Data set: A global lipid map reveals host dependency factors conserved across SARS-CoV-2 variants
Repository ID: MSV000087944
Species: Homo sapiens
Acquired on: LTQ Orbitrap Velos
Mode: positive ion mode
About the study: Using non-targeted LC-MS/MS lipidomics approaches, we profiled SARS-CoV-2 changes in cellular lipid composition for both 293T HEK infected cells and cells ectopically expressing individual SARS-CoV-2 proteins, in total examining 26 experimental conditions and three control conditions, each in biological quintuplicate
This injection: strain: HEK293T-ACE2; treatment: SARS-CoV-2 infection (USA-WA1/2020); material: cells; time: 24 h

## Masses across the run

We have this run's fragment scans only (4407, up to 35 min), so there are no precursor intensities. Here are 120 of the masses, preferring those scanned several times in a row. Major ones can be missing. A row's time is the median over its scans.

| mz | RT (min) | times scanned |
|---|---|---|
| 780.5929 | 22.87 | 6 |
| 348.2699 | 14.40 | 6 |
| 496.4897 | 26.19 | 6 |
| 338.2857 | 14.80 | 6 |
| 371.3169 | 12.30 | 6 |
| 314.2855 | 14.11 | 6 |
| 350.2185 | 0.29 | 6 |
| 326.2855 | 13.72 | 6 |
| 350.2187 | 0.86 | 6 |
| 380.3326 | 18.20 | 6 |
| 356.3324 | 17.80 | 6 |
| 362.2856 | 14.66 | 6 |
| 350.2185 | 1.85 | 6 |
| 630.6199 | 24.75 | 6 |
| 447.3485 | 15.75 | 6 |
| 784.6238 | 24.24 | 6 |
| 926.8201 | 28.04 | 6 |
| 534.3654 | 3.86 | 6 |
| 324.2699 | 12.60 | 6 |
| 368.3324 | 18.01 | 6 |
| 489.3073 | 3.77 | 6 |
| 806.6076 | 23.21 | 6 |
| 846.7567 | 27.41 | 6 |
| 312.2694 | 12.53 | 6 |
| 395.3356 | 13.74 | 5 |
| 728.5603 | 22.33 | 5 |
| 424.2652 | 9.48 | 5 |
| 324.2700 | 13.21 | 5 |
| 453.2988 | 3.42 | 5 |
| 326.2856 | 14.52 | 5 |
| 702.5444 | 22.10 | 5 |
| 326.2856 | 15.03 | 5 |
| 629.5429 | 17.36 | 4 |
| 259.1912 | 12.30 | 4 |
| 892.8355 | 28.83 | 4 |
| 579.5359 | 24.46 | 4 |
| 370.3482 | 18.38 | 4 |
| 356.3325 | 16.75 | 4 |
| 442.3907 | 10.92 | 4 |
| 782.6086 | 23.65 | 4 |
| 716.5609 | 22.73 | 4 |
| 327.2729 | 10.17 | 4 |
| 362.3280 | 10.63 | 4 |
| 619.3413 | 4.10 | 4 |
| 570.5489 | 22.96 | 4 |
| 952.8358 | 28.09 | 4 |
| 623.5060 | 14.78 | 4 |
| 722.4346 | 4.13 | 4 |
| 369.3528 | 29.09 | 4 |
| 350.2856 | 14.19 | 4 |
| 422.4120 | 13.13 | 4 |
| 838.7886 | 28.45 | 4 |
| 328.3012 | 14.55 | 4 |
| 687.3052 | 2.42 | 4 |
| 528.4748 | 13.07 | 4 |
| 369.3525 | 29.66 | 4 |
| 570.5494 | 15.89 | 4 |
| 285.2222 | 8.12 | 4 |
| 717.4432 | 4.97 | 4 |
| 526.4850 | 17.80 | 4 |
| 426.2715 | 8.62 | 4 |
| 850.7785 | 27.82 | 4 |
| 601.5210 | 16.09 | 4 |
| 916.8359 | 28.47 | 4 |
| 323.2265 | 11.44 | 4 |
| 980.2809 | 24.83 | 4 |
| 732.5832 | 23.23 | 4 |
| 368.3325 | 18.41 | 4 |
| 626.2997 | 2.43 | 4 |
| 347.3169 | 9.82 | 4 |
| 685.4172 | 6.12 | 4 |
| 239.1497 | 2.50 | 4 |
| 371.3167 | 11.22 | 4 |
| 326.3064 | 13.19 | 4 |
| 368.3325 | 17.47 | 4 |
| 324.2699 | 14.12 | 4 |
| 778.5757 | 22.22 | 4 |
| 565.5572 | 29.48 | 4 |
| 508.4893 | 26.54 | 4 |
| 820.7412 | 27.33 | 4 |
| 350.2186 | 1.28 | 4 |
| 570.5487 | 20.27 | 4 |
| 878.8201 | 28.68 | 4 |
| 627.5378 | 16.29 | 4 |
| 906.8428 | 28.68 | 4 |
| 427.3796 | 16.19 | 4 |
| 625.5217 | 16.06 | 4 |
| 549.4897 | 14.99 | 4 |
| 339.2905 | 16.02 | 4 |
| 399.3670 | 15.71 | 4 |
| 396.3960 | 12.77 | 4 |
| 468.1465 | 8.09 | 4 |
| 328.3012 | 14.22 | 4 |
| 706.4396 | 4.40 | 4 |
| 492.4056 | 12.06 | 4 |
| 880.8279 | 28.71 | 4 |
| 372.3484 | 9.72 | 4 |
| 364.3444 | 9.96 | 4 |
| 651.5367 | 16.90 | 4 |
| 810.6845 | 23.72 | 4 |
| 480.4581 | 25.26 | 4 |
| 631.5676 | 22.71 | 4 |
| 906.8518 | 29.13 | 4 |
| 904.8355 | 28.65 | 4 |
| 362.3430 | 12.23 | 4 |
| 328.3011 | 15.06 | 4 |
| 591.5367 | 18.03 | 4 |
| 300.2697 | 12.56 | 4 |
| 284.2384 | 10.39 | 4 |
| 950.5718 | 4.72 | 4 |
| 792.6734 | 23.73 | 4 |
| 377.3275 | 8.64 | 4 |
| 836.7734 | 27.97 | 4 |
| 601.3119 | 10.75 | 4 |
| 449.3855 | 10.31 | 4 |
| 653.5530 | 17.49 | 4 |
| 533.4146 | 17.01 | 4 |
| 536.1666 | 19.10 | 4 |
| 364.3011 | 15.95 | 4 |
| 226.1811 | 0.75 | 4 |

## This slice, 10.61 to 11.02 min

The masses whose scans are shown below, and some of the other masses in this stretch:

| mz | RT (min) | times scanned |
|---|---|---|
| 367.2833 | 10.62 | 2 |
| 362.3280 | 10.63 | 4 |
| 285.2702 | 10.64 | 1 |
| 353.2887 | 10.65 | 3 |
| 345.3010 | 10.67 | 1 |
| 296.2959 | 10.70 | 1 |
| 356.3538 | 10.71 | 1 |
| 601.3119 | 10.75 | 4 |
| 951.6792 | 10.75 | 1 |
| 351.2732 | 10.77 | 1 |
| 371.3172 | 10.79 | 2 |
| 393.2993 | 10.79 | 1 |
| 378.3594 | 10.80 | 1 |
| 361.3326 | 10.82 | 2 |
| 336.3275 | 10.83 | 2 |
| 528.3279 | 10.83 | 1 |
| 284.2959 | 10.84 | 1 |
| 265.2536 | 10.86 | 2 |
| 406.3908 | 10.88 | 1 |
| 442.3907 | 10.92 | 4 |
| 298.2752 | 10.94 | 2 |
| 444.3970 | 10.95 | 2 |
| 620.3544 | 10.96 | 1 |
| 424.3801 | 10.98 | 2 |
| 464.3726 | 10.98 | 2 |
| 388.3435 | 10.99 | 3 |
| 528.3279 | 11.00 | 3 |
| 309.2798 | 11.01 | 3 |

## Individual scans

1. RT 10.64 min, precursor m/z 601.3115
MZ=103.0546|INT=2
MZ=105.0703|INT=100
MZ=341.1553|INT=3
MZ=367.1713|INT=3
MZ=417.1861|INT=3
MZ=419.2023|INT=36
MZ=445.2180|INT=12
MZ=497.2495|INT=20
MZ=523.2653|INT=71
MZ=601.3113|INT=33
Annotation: Neutral losses: C6H6 to 523.2653. By mass alone: 105.0703 C8H9+. Candidate ion formulas, none certain: C44H41O2+, score 0.40.

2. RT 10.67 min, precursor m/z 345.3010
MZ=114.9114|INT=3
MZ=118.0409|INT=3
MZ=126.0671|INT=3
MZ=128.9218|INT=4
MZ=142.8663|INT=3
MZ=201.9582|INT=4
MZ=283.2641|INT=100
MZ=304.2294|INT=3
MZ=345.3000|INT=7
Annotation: Ion formula C20H41O4+; adduct and structure open. Confidence 0.93.
Fragment ions:
283.2641 C18H35O2+ (C2H6O2 lost)
345.3000 C20H41O4+ precursor
Structure candidates for C20H40O4 [M+H]+, most likely first:
2-(2-hydroxyethoxy)ethyl hexadecanoate, CCCCCCCCCCCCCCCC(=O)OCCOCCO: 0.30
14-(1-hydroxyethoxy)-3,3,14-trimethylpentadecanoic acid, CC(O)OC(C)(C)CCCCCCCCCCC(C)(C)CC(=O)O: 0.05
other: 0.65

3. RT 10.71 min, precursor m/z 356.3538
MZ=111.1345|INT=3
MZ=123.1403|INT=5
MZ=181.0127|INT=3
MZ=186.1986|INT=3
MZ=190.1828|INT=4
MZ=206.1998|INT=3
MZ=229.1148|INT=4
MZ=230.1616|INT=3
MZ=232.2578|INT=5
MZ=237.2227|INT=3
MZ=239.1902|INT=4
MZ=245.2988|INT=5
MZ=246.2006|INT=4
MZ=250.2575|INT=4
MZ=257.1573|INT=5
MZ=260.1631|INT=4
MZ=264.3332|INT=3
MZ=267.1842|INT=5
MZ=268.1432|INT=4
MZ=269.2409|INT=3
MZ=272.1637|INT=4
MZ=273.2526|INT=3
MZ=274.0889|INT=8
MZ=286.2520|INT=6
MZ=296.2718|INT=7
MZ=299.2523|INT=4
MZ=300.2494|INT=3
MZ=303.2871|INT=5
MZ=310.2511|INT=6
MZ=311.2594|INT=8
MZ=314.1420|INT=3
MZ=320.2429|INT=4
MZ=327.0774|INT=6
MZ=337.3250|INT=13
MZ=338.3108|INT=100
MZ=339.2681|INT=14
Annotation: Ion formula probably C22H46NO2+. Some main peaks are unassigned, so the spectrum may be mixed.

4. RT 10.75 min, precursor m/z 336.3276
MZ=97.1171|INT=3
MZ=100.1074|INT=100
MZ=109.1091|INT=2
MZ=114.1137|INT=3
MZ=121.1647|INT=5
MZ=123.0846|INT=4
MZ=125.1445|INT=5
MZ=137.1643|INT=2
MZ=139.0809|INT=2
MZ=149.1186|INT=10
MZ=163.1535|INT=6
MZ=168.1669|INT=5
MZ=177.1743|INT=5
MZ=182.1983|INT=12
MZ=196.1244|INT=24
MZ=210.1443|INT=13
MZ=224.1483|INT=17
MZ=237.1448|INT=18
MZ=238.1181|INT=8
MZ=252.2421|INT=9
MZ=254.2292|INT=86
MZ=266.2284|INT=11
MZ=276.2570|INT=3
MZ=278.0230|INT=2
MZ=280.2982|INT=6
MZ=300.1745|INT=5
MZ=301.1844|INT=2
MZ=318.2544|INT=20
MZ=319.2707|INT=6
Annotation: Ion formula probably C22H42NO+. This scan alone may not settle the call. Some main peaks are unassigned, so the spectrum may be mixed.

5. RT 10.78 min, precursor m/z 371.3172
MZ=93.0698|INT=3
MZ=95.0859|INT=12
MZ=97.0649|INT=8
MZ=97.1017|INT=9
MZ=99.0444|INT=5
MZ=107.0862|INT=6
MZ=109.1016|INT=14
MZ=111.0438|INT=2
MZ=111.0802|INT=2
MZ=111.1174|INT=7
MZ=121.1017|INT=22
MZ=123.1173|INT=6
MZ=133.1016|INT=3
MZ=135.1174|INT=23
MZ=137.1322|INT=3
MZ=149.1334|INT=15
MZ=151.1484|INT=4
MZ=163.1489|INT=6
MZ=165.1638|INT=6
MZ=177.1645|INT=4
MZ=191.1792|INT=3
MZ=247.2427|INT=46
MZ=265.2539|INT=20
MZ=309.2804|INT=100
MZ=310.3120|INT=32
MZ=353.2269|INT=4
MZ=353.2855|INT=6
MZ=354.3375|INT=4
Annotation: Ion C22H43O4+, likely [M+H]+ of C22H42O4; structure open. Confidence 0.98. Class: Fatty Acyls.
Fragment ions:
95.0859 C7H11+
97.0649 C6H9O+
97.1017 C7H13+
99.0444 C5H7O2+
107.0862 C8H11+
109.1016 C8H13+
111.1174 C8H15+
121.1017 C9H13+
123.1173 C9H15+
135.1174 C10H15+
149.1334 C11H17+
151.1484 C11H19+
163.1489 C12H19+
165.1638 C12H21+
265.2539 C18H33O+
309.2804 C20H37O2+ (C2H6O2 lost)
Structure candidates for C22H42O4 [M+H]+, most likely first:
2-(2-hydroxyethoxy)ethyl (Z)-octadec-9-enoate, CCCCCCCCC=CCCCCCCCC(=O)OCCOCCO: 0.48
other: 0.52

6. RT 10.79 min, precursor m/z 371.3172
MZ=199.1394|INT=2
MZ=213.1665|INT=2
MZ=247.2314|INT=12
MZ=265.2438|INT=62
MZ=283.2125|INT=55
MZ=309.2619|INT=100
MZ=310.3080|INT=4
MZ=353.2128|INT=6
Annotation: Ion formula C22H43O4+; adduct and structure open. This scan alone may not settle the call. Some main peaks are unassigned, so the spectrum may be mixed.

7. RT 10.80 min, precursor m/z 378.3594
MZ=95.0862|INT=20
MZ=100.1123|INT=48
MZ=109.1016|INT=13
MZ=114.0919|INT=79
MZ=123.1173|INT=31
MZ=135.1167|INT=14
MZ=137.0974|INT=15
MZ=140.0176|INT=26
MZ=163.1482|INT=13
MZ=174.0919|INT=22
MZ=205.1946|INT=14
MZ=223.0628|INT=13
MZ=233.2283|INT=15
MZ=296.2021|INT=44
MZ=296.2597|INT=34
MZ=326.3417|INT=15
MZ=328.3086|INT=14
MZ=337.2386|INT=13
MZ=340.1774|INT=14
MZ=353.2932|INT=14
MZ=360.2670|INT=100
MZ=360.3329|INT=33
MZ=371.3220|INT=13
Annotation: Ion formula probably C21H48NO4+. Another ion of the same compound would help confirm this.

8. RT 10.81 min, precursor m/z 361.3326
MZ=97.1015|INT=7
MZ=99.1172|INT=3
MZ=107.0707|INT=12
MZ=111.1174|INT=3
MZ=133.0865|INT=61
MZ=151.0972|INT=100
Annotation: [M+H]+ of C21H44O4; a weak lead is 2-[2-(2-pentadecoxyethoxy)ethoxy]ethanol, CCCCCCCCCCCCCCCOCCOCCOCCO or something close to it. Confidence 0.52. Class: Organooxygen compounds.
Fragment ions:
97.1015 C7H13+
107.0707 C4H11O3+
151.0972 C6H15O4+
Structure candidates for C21H44O4 [M+H]+, most likely first:
2-[2-(2-pentadecoxyethoxy)ethoxy]ethanol, CCCCCCCCCCCCCCCOCCOCCOCCO: 0.31
other: 0.69

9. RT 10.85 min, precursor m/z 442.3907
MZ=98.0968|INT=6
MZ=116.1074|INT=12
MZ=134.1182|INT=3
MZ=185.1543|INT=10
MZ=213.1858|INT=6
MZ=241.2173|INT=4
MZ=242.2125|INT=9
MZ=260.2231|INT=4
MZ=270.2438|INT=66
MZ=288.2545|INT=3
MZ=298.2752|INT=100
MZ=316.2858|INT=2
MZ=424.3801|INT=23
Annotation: Ion C26H52NO4+, likely [M+H]+ of C26H51NO4; structure open. Confidence 0.98.
Fragment ions:
98.0968 C6H12N+
116.1074 C6H14NO+
185.1543 C11H21O2+
213.1858 C13H25O2+
241.2173 C15H29O2+
242.2125 C14H28NO2+
260.2231 C14H30NO3+
270.2438 C16H32NO2+
298.2752 C18H36NO2+
424.3801 C26H50NO3+ (H2O lost)

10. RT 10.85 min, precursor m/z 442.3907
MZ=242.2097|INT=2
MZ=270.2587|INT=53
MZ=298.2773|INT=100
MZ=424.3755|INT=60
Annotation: Ion formula probably C26H52NO4+. Some main peaks are unassigned, so the spectrum may be mixed.

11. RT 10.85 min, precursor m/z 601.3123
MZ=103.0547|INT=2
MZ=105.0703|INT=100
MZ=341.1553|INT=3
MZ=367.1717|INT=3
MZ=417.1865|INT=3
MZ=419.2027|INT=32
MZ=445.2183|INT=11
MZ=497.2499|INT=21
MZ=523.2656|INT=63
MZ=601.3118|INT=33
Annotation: Neutral losses: C6H6 to 523.2656. By mass alone: 105.0703 C8H9+.

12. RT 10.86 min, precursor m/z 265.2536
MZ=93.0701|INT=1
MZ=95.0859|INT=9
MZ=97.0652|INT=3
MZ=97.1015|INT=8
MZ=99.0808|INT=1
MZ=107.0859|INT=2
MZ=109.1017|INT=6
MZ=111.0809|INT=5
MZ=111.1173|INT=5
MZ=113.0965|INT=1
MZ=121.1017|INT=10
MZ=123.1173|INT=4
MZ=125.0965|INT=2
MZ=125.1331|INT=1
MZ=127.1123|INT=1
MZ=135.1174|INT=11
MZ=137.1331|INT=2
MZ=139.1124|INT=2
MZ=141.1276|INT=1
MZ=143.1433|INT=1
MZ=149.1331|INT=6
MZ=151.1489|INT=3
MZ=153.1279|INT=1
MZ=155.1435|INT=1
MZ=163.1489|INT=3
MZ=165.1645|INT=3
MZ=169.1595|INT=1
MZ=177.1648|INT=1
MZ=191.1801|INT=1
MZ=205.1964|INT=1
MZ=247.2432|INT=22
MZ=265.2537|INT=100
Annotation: Ion formula C18H33O+; adduct and structure open. Confidence 1.00. Class: Fatty Acyls.
Fragment ions:
95.0859 C7H11+
97.0652 C6H9O+
97.1015 C7H13+
107.0859 C8H11+
109.1017 C8H13+
111.0809 C7H11O+
111.1173 C8H15+
121.1017 C9H13+
123.1173 C9H15+
125.0965 C8H13O+
125.1331 C9H17+
135.1174 C10H15+
137.1331 C10H17+
139.1124 C9H15O+
149.1331 C11H17+
151.1489 C11H19+
163.1489 C12H19+
165.1645 C12H21+
169.1595 C11H21O+ (C7H12 lost)
177.1648 C13H21+ (C5H12O lost)
191.1801 C14H23+ (C4H10O lost)
247.2432 C18H31+ (H2O lost)
265.2537 C18H33O+ precursor

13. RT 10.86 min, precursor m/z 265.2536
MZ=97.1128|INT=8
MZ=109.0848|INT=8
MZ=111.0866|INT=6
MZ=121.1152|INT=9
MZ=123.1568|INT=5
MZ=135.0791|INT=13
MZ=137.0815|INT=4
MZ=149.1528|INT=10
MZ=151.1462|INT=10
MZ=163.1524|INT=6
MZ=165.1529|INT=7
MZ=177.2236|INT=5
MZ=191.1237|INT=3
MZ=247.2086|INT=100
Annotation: Ion formula C18H33O+; adduct and structure open. This scan alone may not settle the call. Some main peaks are unassigned, so the spectrum may be mixed.

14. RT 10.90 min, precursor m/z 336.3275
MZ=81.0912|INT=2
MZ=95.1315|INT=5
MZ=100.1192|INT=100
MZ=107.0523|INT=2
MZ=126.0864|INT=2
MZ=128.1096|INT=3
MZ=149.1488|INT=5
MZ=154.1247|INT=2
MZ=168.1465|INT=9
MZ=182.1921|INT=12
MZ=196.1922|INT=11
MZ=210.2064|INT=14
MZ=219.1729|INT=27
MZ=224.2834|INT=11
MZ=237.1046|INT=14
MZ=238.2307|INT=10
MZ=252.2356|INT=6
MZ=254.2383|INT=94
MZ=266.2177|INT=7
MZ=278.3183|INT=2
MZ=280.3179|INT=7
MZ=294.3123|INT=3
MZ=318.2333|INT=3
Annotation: Ion formula probably C22H42NO+. This scan alone may not settle the call. Some main peaks are unassigned, so the spectrum may be mixed.

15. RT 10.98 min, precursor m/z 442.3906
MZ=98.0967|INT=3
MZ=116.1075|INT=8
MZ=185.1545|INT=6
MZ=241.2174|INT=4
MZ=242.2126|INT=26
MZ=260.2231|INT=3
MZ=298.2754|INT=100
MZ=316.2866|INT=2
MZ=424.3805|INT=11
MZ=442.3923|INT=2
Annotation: Ion formula C26H52NO4+; adduct and structure open. Confidence 1.00.
Fragment ions:
116.1075 C6H14NO+
185.1545 C11H21O2+
242.2126 C14H28NO2+
298.2754 C18H36NO2+
424.3805 C26H50NO3+ (H2O lost)
442.3923 C26H52NO4+ precursor

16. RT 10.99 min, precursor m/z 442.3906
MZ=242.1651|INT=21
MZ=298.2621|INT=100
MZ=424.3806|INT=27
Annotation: Ion formula probably C26H52NO4+. Some main peaks are unassigned, so the spectrum may be mixed.

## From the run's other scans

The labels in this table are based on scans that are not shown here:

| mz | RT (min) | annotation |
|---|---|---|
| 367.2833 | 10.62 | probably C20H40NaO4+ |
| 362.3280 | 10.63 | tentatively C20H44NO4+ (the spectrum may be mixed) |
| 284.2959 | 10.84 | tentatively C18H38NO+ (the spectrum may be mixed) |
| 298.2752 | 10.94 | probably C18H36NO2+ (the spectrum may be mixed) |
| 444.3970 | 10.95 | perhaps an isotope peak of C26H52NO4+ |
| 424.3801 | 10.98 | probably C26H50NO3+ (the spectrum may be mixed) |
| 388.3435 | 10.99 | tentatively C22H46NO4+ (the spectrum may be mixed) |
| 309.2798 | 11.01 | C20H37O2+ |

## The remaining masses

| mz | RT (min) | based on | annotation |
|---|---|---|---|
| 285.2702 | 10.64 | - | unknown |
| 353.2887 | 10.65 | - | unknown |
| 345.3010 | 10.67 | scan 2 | C20H41O4+ |
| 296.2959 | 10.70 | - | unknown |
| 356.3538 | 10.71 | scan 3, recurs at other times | tentatively C22H46NO2+ (the spectrum may be mixed) (perhaps background, or a peak's tail) |
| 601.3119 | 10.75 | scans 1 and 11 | unknown |
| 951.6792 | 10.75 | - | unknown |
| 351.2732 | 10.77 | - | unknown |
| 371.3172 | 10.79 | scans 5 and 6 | probably C22H42O4 [M+H]+ |
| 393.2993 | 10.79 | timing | probably [M+Na]+ of the molecule that gives 371.3172 (C22H42O4) |
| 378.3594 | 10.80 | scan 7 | tentatively C21H48NO4+, in a PEG-type series, so probably a contaminant |
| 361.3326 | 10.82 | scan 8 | tentatively 2-[2-(2-pentadecoxyethoxy)ethoxy]ethanol or an isomer, C21H44O4 [M+H]+, usually a lab contaminant |
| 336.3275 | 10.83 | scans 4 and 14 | tentatively C22H42NO+ (the spectrum may be mixed) |
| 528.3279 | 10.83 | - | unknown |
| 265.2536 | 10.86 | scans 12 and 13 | C18H33O+ |
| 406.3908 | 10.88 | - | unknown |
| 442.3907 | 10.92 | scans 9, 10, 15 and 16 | probably C26H51NO4 [M+H]+ |
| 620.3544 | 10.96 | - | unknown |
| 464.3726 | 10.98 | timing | probably [M+Na]+ of the molecule that gives 442.3907 (C26H51NO4) |
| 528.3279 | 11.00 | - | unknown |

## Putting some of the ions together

- At 10.79 min, 2 masses probably come from one molecule, C22H42O4: 371.3172 [M+H]+ and 393.2993 [M+Na]+.
- At 10.92 min, 2 masses probably come from one molecule, C26H51NO4: 442.3907 [M+H]+ and 464.3726 [M+Na]+.